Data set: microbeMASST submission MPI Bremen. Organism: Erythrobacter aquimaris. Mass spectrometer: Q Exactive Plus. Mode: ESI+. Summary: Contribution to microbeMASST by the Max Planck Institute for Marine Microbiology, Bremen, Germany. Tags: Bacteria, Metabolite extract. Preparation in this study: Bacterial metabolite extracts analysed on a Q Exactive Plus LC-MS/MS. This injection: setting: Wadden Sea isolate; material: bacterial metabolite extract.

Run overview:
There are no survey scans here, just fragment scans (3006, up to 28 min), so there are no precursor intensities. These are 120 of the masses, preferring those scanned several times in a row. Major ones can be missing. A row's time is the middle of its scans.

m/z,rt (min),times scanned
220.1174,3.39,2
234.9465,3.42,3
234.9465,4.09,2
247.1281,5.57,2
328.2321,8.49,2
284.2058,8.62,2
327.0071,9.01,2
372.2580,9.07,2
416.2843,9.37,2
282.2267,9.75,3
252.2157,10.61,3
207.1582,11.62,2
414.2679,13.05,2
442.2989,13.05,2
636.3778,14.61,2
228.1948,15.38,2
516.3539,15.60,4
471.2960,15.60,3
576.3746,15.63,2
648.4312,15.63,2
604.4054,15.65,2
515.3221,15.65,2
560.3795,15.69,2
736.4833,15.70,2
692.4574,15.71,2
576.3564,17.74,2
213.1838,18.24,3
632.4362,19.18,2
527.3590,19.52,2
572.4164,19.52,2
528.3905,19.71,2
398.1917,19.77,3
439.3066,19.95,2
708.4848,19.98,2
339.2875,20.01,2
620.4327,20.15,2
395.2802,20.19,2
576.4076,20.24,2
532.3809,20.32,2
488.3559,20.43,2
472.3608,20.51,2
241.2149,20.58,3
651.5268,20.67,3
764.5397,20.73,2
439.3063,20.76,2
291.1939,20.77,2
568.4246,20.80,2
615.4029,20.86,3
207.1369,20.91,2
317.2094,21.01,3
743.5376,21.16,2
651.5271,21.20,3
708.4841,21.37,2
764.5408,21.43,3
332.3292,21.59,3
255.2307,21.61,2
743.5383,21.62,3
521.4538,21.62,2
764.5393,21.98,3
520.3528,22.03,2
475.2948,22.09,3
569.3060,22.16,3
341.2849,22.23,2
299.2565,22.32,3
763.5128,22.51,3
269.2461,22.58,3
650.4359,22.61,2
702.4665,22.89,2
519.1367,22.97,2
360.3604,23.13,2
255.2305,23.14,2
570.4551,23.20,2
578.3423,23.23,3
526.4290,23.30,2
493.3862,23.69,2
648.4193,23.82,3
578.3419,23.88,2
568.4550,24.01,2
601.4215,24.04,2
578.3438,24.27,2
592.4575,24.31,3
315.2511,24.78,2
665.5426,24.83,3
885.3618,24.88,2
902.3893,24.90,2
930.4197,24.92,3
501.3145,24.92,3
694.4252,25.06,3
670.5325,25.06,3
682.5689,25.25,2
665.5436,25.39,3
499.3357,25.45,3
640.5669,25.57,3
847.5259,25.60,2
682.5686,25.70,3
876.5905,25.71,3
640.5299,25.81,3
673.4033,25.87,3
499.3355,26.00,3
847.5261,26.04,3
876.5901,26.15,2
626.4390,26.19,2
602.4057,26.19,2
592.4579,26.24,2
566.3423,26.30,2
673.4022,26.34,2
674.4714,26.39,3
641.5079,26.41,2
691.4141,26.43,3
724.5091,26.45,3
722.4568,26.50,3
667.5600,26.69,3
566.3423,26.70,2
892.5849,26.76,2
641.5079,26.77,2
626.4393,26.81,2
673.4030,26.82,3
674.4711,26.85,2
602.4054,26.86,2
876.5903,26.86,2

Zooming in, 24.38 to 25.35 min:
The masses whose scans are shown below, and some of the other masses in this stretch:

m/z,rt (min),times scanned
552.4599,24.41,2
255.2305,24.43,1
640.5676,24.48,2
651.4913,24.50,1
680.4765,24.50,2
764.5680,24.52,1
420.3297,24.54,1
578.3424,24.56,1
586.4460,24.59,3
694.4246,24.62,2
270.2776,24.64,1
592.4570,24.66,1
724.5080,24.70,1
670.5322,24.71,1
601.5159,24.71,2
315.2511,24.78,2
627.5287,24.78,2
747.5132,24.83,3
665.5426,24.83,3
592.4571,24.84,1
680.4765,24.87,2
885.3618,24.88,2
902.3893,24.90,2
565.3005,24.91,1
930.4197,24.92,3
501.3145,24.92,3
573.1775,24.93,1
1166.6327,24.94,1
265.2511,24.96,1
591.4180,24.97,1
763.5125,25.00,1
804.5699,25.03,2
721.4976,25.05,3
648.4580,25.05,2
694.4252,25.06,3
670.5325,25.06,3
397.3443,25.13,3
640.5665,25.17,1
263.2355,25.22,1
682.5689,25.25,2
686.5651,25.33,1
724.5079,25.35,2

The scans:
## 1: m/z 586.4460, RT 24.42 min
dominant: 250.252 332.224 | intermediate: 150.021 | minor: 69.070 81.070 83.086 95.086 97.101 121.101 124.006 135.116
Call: Composition C33H64NO5S+; not identified further.
Assigned peaks: 124.006 C2H6NO3S+ | 150.021 C4H8NO3S+ | 250.252 C17H32N+ | 332.224 C17H34NO3S+
Candidates, with the chance of each: CC(C)CCCCCCCCCC=CC(O)C(CS(=O)(=O)O)NC(=O)C(O)CCCCCCCCCCCC(C)C as [M+H-H2O]+ (in silico) (17%) | CCCCCCC=CCCCCCCCC(=O)NC(CS(=O)(=O)O)C(O)C=CCCCCCCCCCCCC as [M+H]+ (6%) | something else (77%)

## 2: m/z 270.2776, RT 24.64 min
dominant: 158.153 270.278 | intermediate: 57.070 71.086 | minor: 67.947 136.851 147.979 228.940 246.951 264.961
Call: Composition C17H36NO+; not identified further. May be an in-source fragment.
Assigned peaks: 57.070 C4H9+ | 71.086 C5H11+ | 158.153 C9H20NO+ | 270.278 precursor

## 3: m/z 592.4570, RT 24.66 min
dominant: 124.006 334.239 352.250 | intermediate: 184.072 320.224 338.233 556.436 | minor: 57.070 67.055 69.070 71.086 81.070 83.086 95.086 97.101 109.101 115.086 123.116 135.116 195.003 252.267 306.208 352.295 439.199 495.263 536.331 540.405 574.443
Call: Likely formula C32H65NO6S ([M+H]+, ion C32H66NO6S+). Likely class: Fatty Acyls.
Assigned peaks: 57.070 C4H9+ | 67.055 C5H7+ | 69.070 C5H9+ | 81.070 C6H9+ | 83.086 C6H11+ | 95.086 C7H11+ | 97.101 C7H13+ | 109.101 C8H13+ | 123.116 C9H15+ | 124.006 C2H6NO3S+ | 320.224 C16H34NO3S+ | 334.239 C17H36NO3S+ | 352.250 C17H38NO4S+ | 540.405 C31H58NO4S+
Candidates for C32H65NO6S [M+H]+, with the chance of each: CC(C)CCCCCCCCCCCC(O)C(CS(=O)(=O)O)NC(=O)C(O)CCCCCCCCCCC(C)C (23%) | CCCCCCCCCCCCCCC(O)C(CS(=O)(=O)O)NC(=O)C(O)CCCCCCCCCCCCC (3%) | something else (74%)

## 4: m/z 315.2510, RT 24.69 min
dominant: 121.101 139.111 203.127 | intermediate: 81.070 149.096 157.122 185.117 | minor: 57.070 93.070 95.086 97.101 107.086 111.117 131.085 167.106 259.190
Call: Putatively Dibutyl sebacate (C18H34O4, [M+H]+): C(CCCCCCC(=O)OCCCC)CC(=O)OCCCC. Belongs to Lipids and lipid-like molecules / Fatty Acyls.
Assigned peaks: 57.070 C4H9+ (piece *CCCC) | 81.070 C6H9+ | 93.070 C7H9+ | 95.086 C7H11+ | 97.101 C7H13+ | 107.086 C8H11+ | 111.117 C8H15+ | 121.101 C9H13+ | 131.085 C10H11+ | 139.111 C9H15O+ | 149.096 C10H13O+ | 157.122 C9H17O2+ (piece *CCCCC(=O)OCCCC) | 167.106 C10H15O2+ | 185.117 C10H17O3+ | 203.127 C10H19O4+ | 259.190 C14H27O4+ (piece *OC(=O)CCCCCCCCC(=O)OCCCC)

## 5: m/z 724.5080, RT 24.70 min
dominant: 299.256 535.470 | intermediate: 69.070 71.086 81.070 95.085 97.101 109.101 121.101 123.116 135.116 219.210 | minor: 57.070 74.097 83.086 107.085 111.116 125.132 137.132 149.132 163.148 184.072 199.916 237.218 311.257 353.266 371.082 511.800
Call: Level 3: PG 31:1 | C37H71O10P | [M+NH4]+.
Assigned peaks: 57.070 C4H9+ | 69.070 C5H9+ | 71.086 C5H11+ | 74.097 C4H12N+ | 81.070 C6H9+ | 83.086 C6H11+ | 95.085 C7H11+ | 97.101 C7H13+ | 107.085 C8H11+ | 109.101 C8H13+ | 111.116 C8H15+ | 121.101 C9H13+ | 123.116 C9H15+ | 125.132 C9H17+ | 135.116 C10H15+ | 137.132 C10H17+ | 149.132 C11H17+ | 163.148 C12H19+ | 219.210 C16H27+ | 299.256 C18H35O3+ | 311.257 C19H35O3+ | 535.470 C34H63O4+

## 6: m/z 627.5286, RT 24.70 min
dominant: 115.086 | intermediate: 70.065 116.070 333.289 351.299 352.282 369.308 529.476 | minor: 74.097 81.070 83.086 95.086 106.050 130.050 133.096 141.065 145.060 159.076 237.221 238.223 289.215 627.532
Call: Likely formula C36H70N2O6 ([M+H]+, ion C36H71N2O6+). Likely class: Carboxylic acids and derivatives.
Assigned peaks: 70.065 C4H8N+ | 115.086 C5H11N2O+ | 116.070 C5H10NO2+ | 133.096 C5H13N2O2+ | 145.060 C5H9N2O3+ | 159.076 C6H11N2O3+ | 333.289 C21H37N2O+ | 351.299 C21H39N2O2+ | 352.282 C21H38NO3+ | 627.532 precursor

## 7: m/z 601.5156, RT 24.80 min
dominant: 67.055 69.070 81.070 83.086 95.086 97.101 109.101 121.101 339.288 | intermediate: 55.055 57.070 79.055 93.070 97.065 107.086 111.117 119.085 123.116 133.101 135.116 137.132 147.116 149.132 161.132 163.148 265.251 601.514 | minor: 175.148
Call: Likely formula C39H70O5 ([M+H-H2O]+, ion C39H69O4+). Likely class: Glycerolipids.
Assigned peaks: 55.055 C4H7+ | 57.070 C4H9+ | 67.055 C5H7+ | 69.070 C5H9+ | 79.055 C6H7+ | 81.070 C6H9+ | 83.086 C6H11+ | 93.070 C7H9+ | 95.086 C7H11+ | 97.065 C6H9O+ | 97.101 C7H13+ | 107.086 C8H11+ | 109.101 C8H13+ | 111.117 C8H15+ | 119.085 C9H11+ | 121.101 C9H13+ | 123.116 C9H15+ | 133.101 C10H13+ | 135.116 C10H15+ | 137.132 C10H17+ | 147.116 C11H15+ | 149.132 C11H17+ | 161.132 C12H17+ | 163.148 C12H19+ | 175.148 C13H19+ | 265.251 C18H33O+ | 339.288 C21H39O3+ | 601.514 precursor

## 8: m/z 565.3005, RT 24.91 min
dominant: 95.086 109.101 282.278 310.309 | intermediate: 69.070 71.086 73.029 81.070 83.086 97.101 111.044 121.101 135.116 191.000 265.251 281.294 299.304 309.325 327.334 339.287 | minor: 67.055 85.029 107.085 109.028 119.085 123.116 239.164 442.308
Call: Low-mass fragments fit 135.116 C10H15+, 123.116 C9H15+, 121.101 C9H13+, 119.085 C9H11+, 111.044 C6H7O2+, 109.101 C8H13+, 109.028 C6H5O2+, 107.085 C8H11+, 97.101 C7H13+, 95.086 C7H11+, 85.029 C4H5O2+, 83.086 C6H11+, 81.070 C6H9+, 73.029 C3H5O2+, 71.086 C5H11+, 69.070 C5H9+, 67.055 C5H7+.

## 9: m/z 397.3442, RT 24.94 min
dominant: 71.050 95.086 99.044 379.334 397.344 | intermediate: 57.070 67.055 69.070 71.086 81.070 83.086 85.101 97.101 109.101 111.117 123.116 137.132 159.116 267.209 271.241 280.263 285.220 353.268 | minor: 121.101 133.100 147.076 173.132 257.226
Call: Composition C28H45O+; not identified further. Likely class: Steroids and steroid derivatives.
Assigned peaks: 57.070 C4H9+ | 67.055 C5H7+ | 69.070 C5H9+ | 71.050 C4H7O+ | 71.086 C5H11+ | 81.070 C6H9+ | 83.086 C6H11+ | 85.101 C6H13+ | 95.086 C7H11+ | 97.101 C7H13+ | 109.101 C8H13+ | 111.117 C8H15+ | 121.101 C9H13+ | 123.116 C9H15+ | 133.100 C10H13+ | 137.132 C10H17+ | 159.116 C12H15+ | 173.132 C13H17+ | 257.226 C19H29+ | 271.241 C20H31+ | 285.220 C20H29O+ | 379.334 C28H43+ | 397.344 precursor

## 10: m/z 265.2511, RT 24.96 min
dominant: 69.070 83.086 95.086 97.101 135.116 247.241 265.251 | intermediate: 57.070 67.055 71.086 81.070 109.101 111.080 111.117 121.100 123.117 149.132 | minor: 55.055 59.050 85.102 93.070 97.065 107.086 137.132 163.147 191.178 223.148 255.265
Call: Composition C18H33O+; not identified further. Likely class: Fatty Acyls.
Assigned peaks: 55.055 C4H7+ | 57.070 C4H9+ | 59.050 C3H7O+ | 67.055 C5H7+ | 69.070 C5H9+ | 71.086 C5H11+ | 81.070 C6H9+ | 83.086 C6H11+ | 85.102 C6H13+ | 93.070 C7H9+ | 95.086 C7H11+ | 97.065 C6H9O+ | 97.101 C7H13+ | 107.086 C8H11+ | 109.101 C8H13+ | 111.080 C7H11O+ | 111.117 C8H15+ | 121.100 C9H13+ | 123.117 C9H15+ | 135.116 C10H15+ | 137.132 C10H17+ | 149.132 C11H17+ | 163.147 C12H19+ | 247.241 C18H31+ | 265.251 precursor

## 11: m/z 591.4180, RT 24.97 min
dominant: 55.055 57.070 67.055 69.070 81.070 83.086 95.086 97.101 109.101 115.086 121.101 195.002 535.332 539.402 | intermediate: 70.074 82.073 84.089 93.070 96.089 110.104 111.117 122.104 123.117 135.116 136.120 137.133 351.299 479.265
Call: Low-mass fragments fit 137.133 C10H17+, 135.116 C10H15+, 123.117 C9H15+, 121.101 C9H13+, 115.086 C5H11N2O+, 111.117 C8H15+, 109.101 C8H13+, 97.101 C7H13+, 95.086 C7H11+, 93.070 C7H9+, 83.086 C6H11+, 81.070 C6H9+, 69.070 C5H9+, 67.055 C5H7+, 57.070 C4H9+, 55.055 C4H7+. Candidate ion formulas, none certain: C30H59N2O9+ 0.12.

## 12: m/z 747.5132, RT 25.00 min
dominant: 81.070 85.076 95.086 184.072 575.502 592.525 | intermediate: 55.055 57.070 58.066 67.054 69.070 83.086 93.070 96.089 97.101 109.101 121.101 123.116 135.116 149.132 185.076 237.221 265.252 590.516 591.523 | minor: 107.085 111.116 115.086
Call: Low-mass fragments fit 149.132 C11H17+, 135.116 C10H15+, 123.116 C9H15+, 121.101 C9H13+, 109.101 C8H13+, 97.101 C7H13+, 95.086 C7H11+, 93.070 C7H9+, 85.076 C4H9N2+, 83.086 C6H11+, 81.070 C6H9+, 69.070 C5H9+, 67.054 C5H7+, 58.066 C3H8N+, 57.070 C4H9+, 55.055 C4H7+.

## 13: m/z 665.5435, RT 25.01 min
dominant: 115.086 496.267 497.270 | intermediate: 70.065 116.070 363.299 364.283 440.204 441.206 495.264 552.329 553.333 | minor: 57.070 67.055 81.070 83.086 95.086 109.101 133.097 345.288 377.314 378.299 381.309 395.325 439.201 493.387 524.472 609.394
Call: Likely formula C39H72N2O6 ([M+H]+, ion C39H73N2O6+). Some main peaks are unassigned, so the spectrum may be mixed.

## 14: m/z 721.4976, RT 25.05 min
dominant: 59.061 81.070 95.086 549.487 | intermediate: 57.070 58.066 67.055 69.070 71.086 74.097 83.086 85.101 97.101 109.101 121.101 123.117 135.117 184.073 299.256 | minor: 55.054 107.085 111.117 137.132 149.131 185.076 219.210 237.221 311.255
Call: Likely formula C38H73O10P ([M+H]+, ion C38H74O10P+). Likely class: Glycerophospholipids.
Assigned peaks: 55.054 C4H7+ | 57.070 C4H9+ | 67.055 C5H7+ | 69.070 C5H9+ | 71.086 C5H11+ | 81.070 C6H9+ | 83.086 C6H11+ | 85.101 C6H13+ | 95.086 C7H11+ | 97.101 C7H13+ | 107.085 C8H11+ | 109.101 C8H13+ | 111.117 C8H15+ | 121.101 C9H13+ | 123.117 C9H15+ | 135.117 C10H15+ | 137.132 C10H17+ | 149.131 C11H17+ | 219.210 C16H27+ | 237.221 C16H29O+ | 299.256 C18H35O3+ | 549.487 C35H65O4+

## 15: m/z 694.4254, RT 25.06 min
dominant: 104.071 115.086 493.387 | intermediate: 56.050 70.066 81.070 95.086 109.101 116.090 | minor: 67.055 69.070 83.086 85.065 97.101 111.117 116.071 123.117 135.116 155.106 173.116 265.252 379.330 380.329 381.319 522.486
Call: Low-mass fragments fit 115.086 C5H11N2O+, 109.101 C8H13+, 104.071 C4H10NO2+, 97.101 C7H13+, 95.086 C7H11+, 83.086 C6H11+, 81.070 C6H9+, 70.066 C4H8N+, 69.070 C5H9+, 67.055 C5H7+, 56.050 C3H6N+. Commonly read as 70.066 (proline immonium), though other structures fit.

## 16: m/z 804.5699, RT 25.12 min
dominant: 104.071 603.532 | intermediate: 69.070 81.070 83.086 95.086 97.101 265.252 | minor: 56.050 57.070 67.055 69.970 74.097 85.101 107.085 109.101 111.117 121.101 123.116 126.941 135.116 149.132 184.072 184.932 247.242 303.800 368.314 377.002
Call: Likely formula C43H82NO10P ([M+H]+, ion C43H83NO10P+).
Assigned peaks: 56.050 C3H6N+ | 67.055 C5H7+ | 69.070 C5H9+ | 74.097 C4H12N+ | 81.070 C6H9+ | 83.086 C6H11+ | 85.101 C6H13+ | 95.086 C7H11+ | 97.101 C7H13+ | 104.071 C4H10NO2+ | 107.085 C8H11+ | 109.101 C8H13+ | 121.101 C9H13+ | 123.116 C9H15+ | 135.116 C10H15+ | 247.242 C18H31+ | 265.252 C18H33O+ | 368.314 C22H42NO3+ | 603.532 C39H71O4+

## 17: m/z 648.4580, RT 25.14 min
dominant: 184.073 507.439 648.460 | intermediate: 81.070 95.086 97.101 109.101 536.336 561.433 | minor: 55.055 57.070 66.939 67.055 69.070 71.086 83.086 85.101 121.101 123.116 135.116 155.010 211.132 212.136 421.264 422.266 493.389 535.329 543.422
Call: Composition C34H67NO8P+; not identified further. Likely class: Glycerophospholipids.
Assigned peaks: 57.070 C4H9+ | 69.070 C5H9+ | 71.086 C5H11+ | 81.070 C6H9+ | 83.086 C6H11+ | 95.086 C7H11+ | 97.101 C7H13+ | 109.101 C8H13+ | 121.101 C9H13+ | 123.116 C9H15+ | 135.116 C10H15+ | 155.010 C3H8O5P+ | 184.073 C5H15NO4P+ | 211.132 C12H19O3+ | 422.266 C20H41NO6P+ | 507.439 C32H59O4+ | 536.336 C26H51NO8P+ | 648.460 precursor

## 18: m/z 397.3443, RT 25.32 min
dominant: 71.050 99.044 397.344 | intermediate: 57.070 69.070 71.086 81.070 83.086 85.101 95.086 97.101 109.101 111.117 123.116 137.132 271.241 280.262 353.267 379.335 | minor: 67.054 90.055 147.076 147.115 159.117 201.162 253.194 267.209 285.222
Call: Composition C28H45O+; not identified further. Likely class: Steroids and steroid derivatives.
Assigned peaks: 57.070 C4H9+ | 67.054 C5H7+ | 69.070 C5H9+ | 71.050 C4H7O+ | 71.086 C5H11+ | 81.070 C6H9+ | 83.086 C6H11+ | 85.101 C6H13+ | 95.086 C7H11+ | 97.101 C7H13+ | 109.101 C8H13+ | 111.117 C8H15+ | 123.116 C9H15+ | 137.132 C10H17+ | 159.117 C12H15+ | 201.162 C15H21+ | 253.194 C19H25+ | 267.209 C20H27+ | 271.241 C20H31+ | 285.222 C20H29O+ | 379.335 C28H43+ | 397.344 precursor

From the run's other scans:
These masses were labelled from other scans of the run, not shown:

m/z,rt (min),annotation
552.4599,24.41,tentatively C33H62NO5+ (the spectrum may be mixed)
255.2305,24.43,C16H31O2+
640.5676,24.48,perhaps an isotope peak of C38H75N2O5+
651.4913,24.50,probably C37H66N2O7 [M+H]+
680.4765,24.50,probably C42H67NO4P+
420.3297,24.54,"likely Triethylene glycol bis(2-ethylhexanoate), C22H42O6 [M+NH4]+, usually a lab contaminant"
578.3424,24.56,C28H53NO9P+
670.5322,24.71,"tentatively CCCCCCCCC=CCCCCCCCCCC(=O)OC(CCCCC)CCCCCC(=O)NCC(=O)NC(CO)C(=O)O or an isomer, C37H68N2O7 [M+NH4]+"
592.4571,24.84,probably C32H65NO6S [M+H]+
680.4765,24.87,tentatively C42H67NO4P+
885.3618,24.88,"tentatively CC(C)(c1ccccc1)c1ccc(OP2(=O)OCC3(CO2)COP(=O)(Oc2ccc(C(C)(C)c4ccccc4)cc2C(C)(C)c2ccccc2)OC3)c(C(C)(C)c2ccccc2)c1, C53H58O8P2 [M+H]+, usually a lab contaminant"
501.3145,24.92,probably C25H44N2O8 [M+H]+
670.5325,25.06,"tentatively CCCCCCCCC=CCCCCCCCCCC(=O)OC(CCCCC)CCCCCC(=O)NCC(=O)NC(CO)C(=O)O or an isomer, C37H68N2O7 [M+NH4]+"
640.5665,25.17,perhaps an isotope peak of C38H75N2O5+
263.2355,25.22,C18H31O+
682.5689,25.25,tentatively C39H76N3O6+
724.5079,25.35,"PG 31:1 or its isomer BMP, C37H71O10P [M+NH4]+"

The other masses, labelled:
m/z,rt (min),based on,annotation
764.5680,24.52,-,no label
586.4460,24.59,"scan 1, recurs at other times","C33H64NO5S+ (perhaps background, or a peak's tail)"
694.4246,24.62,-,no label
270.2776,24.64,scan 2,C17H36NO+
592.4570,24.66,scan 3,probably C32H65NO6S [M+H]+
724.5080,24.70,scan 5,"PG 31:1 or its isomer BMP, C37H71O10P [M+NH4]+"
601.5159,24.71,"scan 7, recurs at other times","probably C39H70O5 [M+H-H2O]+ (perhaps background, or a peak's tail)"
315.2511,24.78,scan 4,"putatively Dibutyl sebacate, C18H34O4 [M+H]+, usually a lab contaminant"
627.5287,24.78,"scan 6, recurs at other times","probably C36H70N2O6 [M+H]+ (perhaps background, or a peak's tail)"
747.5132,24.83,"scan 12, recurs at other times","no label (perhaps background, or a peak's tail)"
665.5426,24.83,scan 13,probably C39H72N2O6 [M+H]+ (the spectrum may be mixed)
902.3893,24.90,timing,"probably [M+NH4]+ of the molecule that gives 885.3618 (C53H58O8P2), usually a lab contaminant"
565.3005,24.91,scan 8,no label
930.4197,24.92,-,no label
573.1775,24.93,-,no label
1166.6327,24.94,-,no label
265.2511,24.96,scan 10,C18H33O+
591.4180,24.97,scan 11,no label
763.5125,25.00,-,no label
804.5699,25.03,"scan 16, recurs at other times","probably C43H82NO10P [M+H]+ (perhaps background, or a peak's tail)"
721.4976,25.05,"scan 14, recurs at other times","probably C38H73O10P [M+H]+ (perhaps background, or a peak's tail)"
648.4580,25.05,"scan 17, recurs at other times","C34H67NO8P+ (perhaps background, or a peak's tail)"
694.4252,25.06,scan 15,no label
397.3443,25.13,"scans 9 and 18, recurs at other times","C28H45O+ (perhaps background, or a peak's tail)"
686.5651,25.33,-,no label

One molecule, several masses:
- At 24.88 min, 2 masses probably come from one molecule, tentatively CC(C)(c1ccccc1)c1ccc(OP2(=O)OCC3(CO2)COP(=O)(Oc2ccc(C(C)(C)c4ccccc4)cc2C(C)(C)c2ccccc2)OC3)c(C(C)(C)c2ccccc2)c1 (C53H58O8P2), usually a lab contaminant: 885.3618 [M+H]+ and 902.3893 [M+NH4]+.